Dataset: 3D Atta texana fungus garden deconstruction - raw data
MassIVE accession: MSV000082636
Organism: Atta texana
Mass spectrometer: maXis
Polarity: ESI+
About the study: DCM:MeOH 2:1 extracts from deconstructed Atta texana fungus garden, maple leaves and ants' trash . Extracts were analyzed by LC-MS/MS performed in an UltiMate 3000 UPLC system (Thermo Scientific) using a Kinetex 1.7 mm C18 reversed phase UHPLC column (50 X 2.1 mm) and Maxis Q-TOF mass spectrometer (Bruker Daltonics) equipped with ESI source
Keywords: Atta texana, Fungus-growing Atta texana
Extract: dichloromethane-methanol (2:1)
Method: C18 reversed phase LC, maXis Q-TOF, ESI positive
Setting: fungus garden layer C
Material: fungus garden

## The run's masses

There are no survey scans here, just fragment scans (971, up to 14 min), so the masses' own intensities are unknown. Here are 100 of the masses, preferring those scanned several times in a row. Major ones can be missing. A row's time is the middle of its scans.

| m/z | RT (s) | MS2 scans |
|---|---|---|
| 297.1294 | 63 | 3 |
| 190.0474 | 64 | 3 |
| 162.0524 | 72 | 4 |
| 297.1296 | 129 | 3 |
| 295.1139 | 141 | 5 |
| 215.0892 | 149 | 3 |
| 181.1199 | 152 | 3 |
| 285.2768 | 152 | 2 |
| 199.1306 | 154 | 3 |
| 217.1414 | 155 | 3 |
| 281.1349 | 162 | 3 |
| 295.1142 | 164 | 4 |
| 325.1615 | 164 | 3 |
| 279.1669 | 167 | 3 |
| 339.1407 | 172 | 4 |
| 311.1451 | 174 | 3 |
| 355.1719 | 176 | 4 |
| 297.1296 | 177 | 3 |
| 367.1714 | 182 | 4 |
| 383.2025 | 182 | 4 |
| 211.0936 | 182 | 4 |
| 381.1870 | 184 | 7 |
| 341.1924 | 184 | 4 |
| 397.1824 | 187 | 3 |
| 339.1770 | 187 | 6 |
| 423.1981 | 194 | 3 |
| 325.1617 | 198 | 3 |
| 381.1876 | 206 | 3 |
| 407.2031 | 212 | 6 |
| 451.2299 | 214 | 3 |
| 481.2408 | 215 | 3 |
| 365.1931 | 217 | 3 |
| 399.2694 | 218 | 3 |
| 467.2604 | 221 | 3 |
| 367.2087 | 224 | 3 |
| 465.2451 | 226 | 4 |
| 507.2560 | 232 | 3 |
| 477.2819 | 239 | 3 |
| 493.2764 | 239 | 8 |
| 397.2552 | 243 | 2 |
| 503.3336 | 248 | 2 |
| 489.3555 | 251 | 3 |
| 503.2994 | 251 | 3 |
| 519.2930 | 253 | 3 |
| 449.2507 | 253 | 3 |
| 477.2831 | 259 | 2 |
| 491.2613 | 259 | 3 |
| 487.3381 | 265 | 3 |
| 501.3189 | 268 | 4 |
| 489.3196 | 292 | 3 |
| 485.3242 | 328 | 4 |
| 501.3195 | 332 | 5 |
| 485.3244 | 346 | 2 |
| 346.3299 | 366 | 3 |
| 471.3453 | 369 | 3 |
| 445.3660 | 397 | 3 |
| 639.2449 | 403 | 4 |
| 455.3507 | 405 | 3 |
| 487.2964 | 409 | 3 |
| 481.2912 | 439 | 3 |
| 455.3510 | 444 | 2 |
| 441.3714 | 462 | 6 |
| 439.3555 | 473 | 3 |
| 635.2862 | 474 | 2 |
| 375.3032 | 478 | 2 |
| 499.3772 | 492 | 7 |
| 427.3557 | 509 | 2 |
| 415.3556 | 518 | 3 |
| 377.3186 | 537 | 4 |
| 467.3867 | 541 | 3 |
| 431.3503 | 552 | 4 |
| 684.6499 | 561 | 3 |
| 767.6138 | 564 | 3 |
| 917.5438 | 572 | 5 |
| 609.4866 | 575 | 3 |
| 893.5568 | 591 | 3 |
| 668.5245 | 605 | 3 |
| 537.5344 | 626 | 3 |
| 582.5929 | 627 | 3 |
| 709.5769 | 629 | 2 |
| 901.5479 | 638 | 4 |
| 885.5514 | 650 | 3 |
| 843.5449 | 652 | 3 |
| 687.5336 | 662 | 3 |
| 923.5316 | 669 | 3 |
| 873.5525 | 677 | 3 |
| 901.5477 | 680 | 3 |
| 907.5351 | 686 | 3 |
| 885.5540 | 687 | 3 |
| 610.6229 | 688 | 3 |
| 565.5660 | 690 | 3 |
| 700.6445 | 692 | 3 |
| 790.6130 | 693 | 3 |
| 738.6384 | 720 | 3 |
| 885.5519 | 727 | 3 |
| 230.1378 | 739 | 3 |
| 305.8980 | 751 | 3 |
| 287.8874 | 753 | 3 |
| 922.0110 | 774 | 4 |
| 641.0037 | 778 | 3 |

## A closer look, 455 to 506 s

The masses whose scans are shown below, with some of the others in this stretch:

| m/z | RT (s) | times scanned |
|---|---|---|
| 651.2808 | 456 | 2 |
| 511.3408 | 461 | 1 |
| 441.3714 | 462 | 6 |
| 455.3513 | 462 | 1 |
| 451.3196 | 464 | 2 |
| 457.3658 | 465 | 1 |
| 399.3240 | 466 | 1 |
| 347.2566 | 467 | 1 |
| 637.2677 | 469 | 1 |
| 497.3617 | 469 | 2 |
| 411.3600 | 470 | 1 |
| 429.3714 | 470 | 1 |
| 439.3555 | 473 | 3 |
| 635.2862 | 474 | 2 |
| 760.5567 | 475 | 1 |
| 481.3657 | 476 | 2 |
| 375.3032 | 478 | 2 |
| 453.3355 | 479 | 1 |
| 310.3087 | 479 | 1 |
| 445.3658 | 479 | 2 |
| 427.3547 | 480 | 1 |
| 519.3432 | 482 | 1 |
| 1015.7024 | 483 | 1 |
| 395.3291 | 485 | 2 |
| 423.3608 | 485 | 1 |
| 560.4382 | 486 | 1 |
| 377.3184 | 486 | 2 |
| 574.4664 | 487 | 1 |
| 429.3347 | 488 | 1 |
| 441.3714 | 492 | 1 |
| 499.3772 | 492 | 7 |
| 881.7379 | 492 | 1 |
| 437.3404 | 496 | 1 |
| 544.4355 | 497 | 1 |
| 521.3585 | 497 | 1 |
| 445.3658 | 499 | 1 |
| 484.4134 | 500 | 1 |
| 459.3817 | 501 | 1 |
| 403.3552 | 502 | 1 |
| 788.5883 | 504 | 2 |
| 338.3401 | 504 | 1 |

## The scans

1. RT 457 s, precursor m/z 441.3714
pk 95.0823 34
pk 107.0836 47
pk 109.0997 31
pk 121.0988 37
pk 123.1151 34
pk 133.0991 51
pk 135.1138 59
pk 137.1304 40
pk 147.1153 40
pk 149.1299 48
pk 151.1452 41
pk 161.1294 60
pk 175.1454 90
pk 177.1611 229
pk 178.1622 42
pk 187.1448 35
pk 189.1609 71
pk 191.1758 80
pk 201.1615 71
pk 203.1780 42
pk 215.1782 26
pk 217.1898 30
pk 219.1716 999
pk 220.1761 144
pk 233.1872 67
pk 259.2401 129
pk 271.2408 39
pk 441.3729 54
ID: Ion formula C30H49O2+; adduct and structure open. A better scan would help confirm this. Some main peaks are unassigned, so the spectrum may be mixed.

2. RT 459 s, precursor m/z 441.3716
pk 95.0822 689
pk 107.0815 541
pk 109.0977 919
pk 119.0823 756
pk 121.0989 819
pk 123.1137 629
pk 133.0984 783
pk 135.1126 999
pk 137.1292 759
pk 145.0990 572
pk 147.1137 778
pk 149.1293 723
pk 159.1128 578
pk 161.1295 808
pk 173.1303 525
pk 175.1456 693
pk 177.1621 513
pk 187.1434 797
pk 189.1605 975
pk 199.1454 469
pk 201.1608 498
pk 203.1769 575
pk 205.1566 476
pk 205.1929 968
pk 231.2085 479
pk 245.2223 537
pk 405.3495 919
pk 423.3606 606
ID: Ion formula C30H49O2+; adduct and structure open. A better scan would help confirm this. Some main peaks are unassigned, so the spectrum may be mixed.

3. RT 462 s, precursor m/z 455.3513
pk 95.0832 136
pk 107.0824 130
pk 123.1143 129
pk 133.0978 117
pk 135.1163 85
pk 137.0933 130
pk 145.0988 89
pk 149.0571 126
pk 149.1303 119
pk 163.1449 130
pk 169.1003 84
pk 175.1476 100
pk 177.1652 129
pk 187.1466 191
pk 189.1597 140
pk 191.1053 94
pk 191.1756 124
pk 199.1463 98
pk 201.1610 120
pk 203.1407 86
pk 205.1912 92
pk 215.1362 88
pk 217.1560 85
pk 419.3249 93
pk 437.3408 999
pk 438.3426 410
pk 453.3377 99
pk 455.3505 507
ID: Ion formula C30H47O3+; adduct and structure open.

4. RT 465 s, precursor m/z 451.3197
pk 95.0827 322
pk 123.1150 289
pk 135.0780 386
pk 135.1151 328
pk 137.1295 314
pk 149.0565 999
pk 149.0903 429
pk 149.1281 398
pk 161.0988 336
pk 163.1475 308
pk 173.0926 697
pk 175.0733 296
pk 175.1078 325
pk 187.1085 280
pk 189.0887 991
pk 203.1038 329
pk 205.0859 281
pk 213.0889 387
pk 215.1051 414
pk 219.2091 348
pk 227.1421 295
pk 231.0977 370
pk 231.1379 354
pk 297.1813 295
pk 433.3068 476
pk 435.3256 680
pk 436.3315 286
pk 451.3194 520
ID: Best ion formula, uncertain: C30H43O3+. A better scan would help confirm this. Some main peaks are unassigned, so the spectrum may be mixed.

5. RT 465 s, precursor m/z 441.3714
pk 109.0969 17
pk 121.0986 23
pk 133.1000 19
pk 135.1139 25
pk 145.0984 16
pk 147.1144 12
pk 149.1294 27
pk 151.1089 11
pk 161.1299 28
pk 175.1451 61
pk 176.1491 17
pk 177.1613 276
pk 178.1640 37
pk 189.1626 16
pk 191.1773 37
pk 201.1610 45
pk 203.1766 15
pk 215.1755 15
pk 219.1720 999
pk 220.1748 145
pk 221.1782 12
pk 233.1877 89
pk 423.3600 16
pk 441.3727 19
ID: Ion formula C30H49O2+; adduct and structure open. A better scan would help confirm this. Some main peaks are unassigned, so the spectrum may be mixed.

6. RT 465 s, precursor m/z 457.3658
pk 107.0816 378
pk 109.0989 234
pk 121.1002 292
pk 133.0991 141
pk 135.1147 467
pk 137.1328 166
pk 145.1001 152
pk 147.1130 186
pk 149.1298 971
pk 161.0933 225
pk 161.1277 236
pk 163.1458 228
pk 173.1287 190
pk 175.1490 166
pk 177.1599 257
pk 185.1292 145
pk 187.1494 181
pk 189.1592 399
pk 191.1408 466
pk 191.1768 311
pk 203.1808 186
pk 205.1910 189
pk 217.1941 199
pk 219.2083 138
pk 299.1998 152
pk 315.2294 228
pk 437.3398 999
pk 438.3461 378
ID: Ion formula C30H49O3+; adduct and structure open. A better scan would help confirm this. Some main peaks are unassigned, so the spectrum may be mixed.

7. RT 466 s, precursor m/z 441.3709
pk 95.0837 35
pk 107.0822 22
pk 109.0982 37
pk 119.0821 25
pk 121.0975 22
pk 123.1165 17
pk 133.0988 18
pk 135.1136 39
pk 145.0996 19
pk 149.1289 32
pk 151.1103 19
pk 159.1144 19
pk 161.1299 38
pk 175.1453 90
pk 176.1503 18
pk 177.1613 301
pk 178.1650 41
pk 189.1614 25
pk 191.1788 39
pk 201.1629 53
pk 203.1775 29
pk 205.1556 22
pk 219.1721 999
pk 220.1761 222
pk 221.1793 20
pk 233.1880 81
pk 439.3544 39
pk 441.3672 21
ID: Ion formula C30H49O2+; adduct and structure open. A better scan would help confirm this. Some main peaks are unassigned, so the spectrum may be mixed.

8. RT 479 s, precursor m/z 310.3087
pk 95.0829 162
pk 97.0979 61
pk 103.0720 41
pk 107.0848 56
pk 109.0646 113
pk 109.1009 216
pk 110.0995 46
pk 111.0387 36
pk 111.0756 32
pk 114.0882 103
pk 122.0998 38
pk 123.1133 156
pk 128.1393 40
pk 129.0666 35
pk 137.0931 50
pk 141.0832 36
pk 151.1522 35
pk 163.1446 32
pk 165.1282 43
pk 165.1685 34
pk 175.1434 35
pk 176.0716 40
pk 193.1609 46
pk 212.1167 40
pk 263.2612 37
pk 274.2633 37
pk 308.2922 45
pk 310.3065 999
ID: Small ions: 109.1009 C8H13+, 107.0848 C8H11+.

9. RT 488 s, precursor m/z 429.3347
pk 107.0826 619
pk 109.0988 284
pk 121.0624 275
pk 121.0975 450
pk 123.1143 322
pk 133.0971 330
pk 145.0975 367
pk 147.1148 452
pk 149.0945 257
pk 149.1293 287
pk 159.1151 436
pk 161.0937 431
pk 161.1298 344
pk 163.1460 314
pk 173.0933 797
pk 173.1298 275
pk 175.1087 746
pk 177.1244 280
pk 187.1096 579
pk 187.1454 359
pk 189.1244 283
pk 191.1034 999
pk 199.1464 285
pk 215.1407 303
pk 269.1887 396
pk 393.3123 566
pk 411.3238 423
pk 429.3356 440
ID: Ion formula C28H45O3+; adduct and structure open. A better scan would help confirm this. Some main peaks are unassigned, so the spectrum may be mixed.

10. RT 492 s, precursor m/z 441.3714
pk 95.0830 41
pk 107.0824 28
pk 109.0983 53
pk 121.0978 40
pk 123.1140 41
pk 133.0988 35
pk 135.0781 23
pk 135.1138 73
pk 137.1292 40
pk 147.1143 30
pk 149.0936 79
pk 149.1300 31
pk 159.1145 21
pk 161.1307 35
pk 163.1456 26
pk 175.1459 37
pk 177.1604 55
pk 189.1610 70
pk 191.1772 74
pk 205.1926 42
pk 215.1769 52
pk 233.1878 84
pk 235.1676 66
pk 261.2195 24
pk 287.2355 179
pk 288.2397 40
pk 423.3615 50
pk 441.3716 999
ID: Ion formula C30H49O2+; adduct and structure open. A better scan would help confirm this.

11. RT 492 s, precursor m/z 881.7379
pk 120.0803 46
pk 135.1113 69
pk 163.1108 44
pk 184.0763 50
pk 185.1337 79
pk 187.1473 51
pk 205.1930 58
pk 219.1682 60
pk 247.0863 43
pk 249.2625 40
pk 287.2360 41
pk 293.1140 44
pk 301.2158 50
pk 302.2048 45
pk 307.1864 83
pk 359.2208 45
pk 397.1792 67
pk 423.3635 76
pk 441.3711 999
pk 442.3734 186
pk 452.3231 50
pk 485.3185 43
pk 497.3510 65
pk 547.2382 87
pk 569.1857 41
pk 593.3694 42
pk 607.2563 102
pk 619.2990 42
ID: Best ion formula, uncertain: C60H97O4+. A better scan would help confirm this.
Fragment ions:
- m/z 441.3711 C30H49O2+
- m/z 423.3635 C30H47O+
- m/z 359.2208 C22H31O4+
- m/z 301.2158 C20H29O2+
- m/z 287.2360 C20H31O+
- m/z 187.1473 C14H19+
- m/z 163.1108 C11H15O+

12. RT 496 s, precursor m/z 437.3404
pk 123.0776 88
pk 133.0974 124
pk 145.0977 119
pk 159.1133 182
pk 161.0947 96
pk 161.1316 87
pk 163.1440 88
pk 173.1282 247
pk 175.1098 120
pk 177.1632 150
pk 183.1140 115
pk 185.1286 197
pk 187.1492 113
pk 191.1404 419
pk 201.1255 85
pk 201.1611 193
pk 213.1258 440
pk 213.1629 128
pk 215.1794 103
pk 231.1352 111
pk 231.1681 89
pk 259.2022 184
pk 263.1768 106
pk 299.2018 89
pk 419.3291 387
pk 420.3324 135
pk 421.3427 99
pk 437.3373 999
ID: Losses from the precursor: H2O to 419.3291. Small ions: 163.1440 C7H19N2O2+, 161.1316 C12H17+.

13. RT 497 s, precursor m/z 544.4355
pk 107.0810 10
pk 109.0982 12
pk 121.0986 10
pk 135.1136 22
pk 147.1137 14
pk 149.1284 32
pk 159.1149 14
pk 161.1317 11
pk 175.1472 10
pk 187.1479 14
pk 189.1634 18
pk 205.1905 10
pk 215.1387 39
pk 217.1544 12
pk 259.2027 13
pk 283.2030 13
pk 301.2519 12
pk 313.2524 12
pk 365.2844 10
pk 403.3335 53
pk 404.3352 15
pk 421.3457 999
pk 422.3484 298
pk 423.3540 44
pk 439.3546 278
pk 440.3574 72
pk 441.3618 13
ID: Ion C34H58NO4+, likely [M+NH4]+ of C34H54O4; structure open. Some main peaks are unassigned, so the spectrum may be mixed.

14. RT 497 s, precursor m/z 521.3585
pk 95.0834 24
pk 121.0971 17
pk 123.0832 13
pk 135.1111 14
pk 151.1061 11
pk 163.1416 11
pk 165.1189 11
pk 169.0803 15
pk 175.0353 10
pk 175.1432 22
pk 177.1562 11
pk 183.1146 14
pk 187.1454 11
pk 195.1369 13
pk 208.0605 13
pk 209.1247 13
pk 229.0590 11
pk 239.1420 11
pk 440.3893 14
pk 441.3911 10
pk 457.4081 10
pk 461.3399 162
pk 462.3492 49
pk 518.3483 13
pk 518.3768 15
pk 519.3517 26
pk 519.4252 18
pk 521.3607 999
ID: Best ion formula, uncertain: C32H50NaO4+.
Ranked candidates for C32H50O4 [M+Na]+:
- CC(=O)OC1CCC2(C)C(CCC3(C)C2CC=C2C4CC(C)(C)CCC4(C)CCC23C)C1(C)C(=O)O: 0.10
- 22O-acetyl-25-hydroxylanosta-8,23(E)-dien-3-one, CC(=O)OC(C=CC(C)(C)O)C(C)C1CCC2(C)C3=C(CCC12C)C1(C)CCC(=O)C(C)(C)C1CC3: 0.03
- none of these: 0.87
Fragment ions:
- m/z 521.3607 C32H50NaO4+ precursor
- m/z 462.3492 C32H46O2+•
- m/z 239.1420 C17H19O+
- m/z 195.1369 C12H19O2+

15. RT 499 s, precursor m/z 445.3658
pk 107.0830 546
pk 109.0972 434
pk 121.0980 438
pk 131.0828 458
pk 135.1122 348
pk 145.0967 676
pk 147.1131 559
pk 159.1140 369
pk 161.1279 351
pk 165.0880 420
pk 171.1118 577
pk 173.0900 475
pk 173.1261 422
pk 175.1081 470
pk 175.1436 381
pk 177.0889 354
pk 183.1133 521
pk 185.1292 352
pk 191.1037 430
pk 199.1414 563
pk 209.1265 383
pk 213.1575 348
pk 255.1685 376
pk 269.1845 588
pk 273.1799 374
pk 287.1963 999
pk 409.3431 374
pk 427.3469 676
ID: Ion formula C29H49O3+; adduct and structure open. A better scan would help confirm this. Some main peaks are unassigned, so the spectrum may be mixed.

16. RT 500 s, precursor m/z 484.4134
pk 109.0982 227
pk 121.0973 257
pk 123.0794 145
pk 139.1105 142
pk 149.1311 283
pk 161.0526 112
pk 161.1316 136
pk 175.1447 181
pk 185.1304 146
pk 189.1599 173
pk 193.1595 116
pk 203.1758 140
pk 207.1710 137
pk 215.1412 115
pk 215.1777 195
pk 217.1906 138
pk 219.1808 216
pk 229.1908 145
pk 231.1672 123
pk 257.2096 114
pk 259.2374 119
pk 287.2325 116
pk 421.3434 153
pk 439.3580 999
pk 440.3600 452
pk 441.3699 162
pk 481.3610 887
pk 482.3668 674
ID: Best ion formula, uncertain: C32H54NO2+. Some main peaks are unassigned, so the spectrum may be mixed.

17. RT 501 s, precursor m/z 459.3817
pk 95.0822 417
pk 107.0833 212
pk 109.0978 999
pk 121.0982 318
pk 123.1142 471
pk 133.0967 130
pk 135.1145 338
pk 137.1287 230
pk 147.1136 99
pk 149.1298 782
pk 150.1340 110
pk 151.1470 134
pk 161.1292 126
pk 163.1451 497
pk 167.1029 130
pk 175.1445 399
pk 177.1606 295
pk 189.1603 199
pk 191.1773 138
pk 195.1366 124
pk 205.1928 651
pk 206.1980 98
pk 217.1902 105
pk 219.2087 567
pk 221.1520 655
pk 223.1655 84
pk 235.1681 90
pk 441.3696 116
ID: Best ion formula, uncertain: C30H51O3+. Another ion of the same compound would help confirm this. Some main peaks are unassigned, so the spectrum may be mixed.

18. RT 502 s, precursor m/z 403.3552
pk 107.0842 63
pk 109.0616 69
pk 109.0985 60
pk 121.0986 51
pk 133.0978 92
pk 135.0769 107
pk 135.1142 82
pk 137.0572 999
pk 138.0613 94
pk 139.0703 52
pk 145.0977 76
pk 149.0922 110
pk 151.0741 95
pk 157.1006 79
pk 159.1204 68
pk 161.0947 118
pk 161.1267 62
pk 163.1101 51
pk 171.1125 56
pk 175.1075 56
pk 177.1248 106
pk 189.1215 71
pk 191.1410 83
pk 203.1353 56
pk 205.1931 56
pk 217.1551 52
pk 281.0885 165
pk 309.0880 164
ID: Best ion formula, uncertain: C27H47O2+. A better scan would help confirm this. Some main peaks are unassigned, so the spectrum may be mixed.

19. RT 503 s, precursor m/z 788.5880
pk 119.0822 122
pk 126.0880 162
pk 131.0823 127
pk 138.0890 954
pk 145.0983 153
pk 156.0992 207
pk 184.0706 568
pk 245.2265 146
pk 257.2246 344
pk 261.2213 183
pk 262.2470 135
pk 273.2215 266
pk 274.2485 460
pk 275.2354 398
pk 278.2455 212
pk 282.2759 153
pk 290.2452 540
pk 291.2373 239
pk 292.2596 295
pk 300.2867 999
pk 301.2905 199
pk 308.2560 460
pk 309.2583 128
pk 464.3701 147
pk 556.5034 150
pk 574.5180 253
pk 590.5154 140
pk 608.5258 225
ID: Losses from the precursor: C6H12O6 to 608.5258.

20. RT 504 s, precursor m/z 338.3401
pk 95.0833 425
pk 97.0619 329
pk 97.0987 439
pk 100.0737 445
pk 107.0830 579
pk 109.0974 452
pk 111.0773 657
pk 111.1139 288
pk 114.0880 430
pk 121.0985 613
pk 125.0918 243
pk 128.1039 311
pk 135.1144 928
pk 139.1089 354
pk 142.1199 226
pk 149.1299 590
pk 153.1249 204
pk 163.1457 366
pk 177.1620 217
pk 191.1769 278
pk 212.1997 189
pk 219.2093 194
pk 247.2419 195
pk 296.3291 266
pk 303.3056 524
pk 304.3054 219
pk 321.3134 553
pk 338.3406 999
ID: Ion formula C22H44NO+; adduct and structure open. A better scan would help confirm this. Some main peaks are unassigned, so the spectrum may be mixed.

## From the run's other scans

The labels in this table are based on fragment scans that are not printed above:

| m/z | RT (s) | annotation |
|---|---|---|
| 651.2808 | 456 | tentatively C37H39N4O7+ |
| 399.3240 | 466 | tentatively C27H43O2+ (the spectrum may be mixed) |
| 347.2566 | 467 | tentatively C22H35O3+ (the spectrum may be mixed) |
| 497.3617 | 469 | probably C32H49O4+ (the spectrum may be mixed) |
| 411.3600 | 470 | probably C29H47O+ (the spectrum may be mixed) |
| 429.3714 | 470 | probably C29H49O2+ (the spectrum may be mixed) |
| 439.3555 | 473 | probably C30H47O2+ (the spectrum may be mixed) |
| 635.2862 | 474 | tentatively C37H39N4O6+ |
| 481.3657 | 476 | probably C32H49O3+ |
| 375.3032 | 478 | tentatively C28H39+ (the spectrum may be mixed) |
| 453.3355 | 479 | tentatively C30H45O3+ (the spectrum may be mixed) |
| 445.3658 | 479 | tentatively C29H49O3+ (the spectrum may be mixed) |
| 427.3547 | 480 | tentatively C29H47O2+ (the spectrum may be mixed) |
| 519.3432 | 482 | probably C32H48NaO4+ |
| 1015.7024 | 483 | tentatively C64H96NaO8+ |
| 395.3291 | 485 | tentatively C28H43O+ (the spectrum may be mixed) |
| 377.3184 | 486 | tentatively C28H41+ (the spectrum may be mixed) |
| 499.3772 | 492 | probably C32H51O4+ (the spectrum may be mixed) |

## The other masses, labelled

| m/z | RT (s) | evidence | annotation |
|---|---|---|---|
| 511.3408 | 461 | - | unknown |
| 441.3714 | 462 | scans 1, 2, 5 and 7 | probably C30H49O2+ (the spectrum may be mixed) |
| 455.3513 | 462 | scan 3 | probably C30H47O3+ |
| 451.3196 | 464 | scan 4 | tentatively C30H43O3+ (the spectrum may be mixed) |
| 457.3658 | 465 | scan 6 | probably C30H49O3+ (the spectrum may be mixed) |
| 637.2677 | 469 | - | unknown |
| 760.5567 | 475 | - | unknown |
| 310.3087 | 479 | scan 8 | unknown |
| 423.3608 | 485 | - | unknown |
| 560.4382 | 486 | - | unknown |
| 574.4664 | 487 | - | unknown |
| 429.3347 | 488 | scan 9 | probably C28H45O3+ (the spectrum may be mixed) |
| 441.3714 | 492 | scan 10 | probably C30H49O2+ |
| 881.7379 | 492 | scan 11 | tentatively C60H97O4+ |
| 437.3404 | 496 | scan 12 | unknown |
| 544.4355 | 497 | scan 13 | probably C34H54O4 [M+NH4]+ (the spectrum may be mixed) |
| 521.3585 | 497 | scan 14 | tentatively C32H50NaO4+ |
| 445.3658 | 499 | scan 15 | probably C29H49O3+ (the spectrum may be mixed) |
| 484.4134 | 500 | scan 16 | tentatively C32H54NO2+ (the spectrum may be mixed) |
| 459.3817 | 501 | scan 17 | tentatively C30H51O3+ (the spectrum may be mixed) |
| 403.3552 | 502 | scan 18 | tentatively C27H47O2+ (the spectrum may be mixed) |
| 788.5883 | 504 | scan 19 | unknown |
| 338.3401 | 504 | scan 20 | probably C22H44NO+ (the spectrum may be mixed) |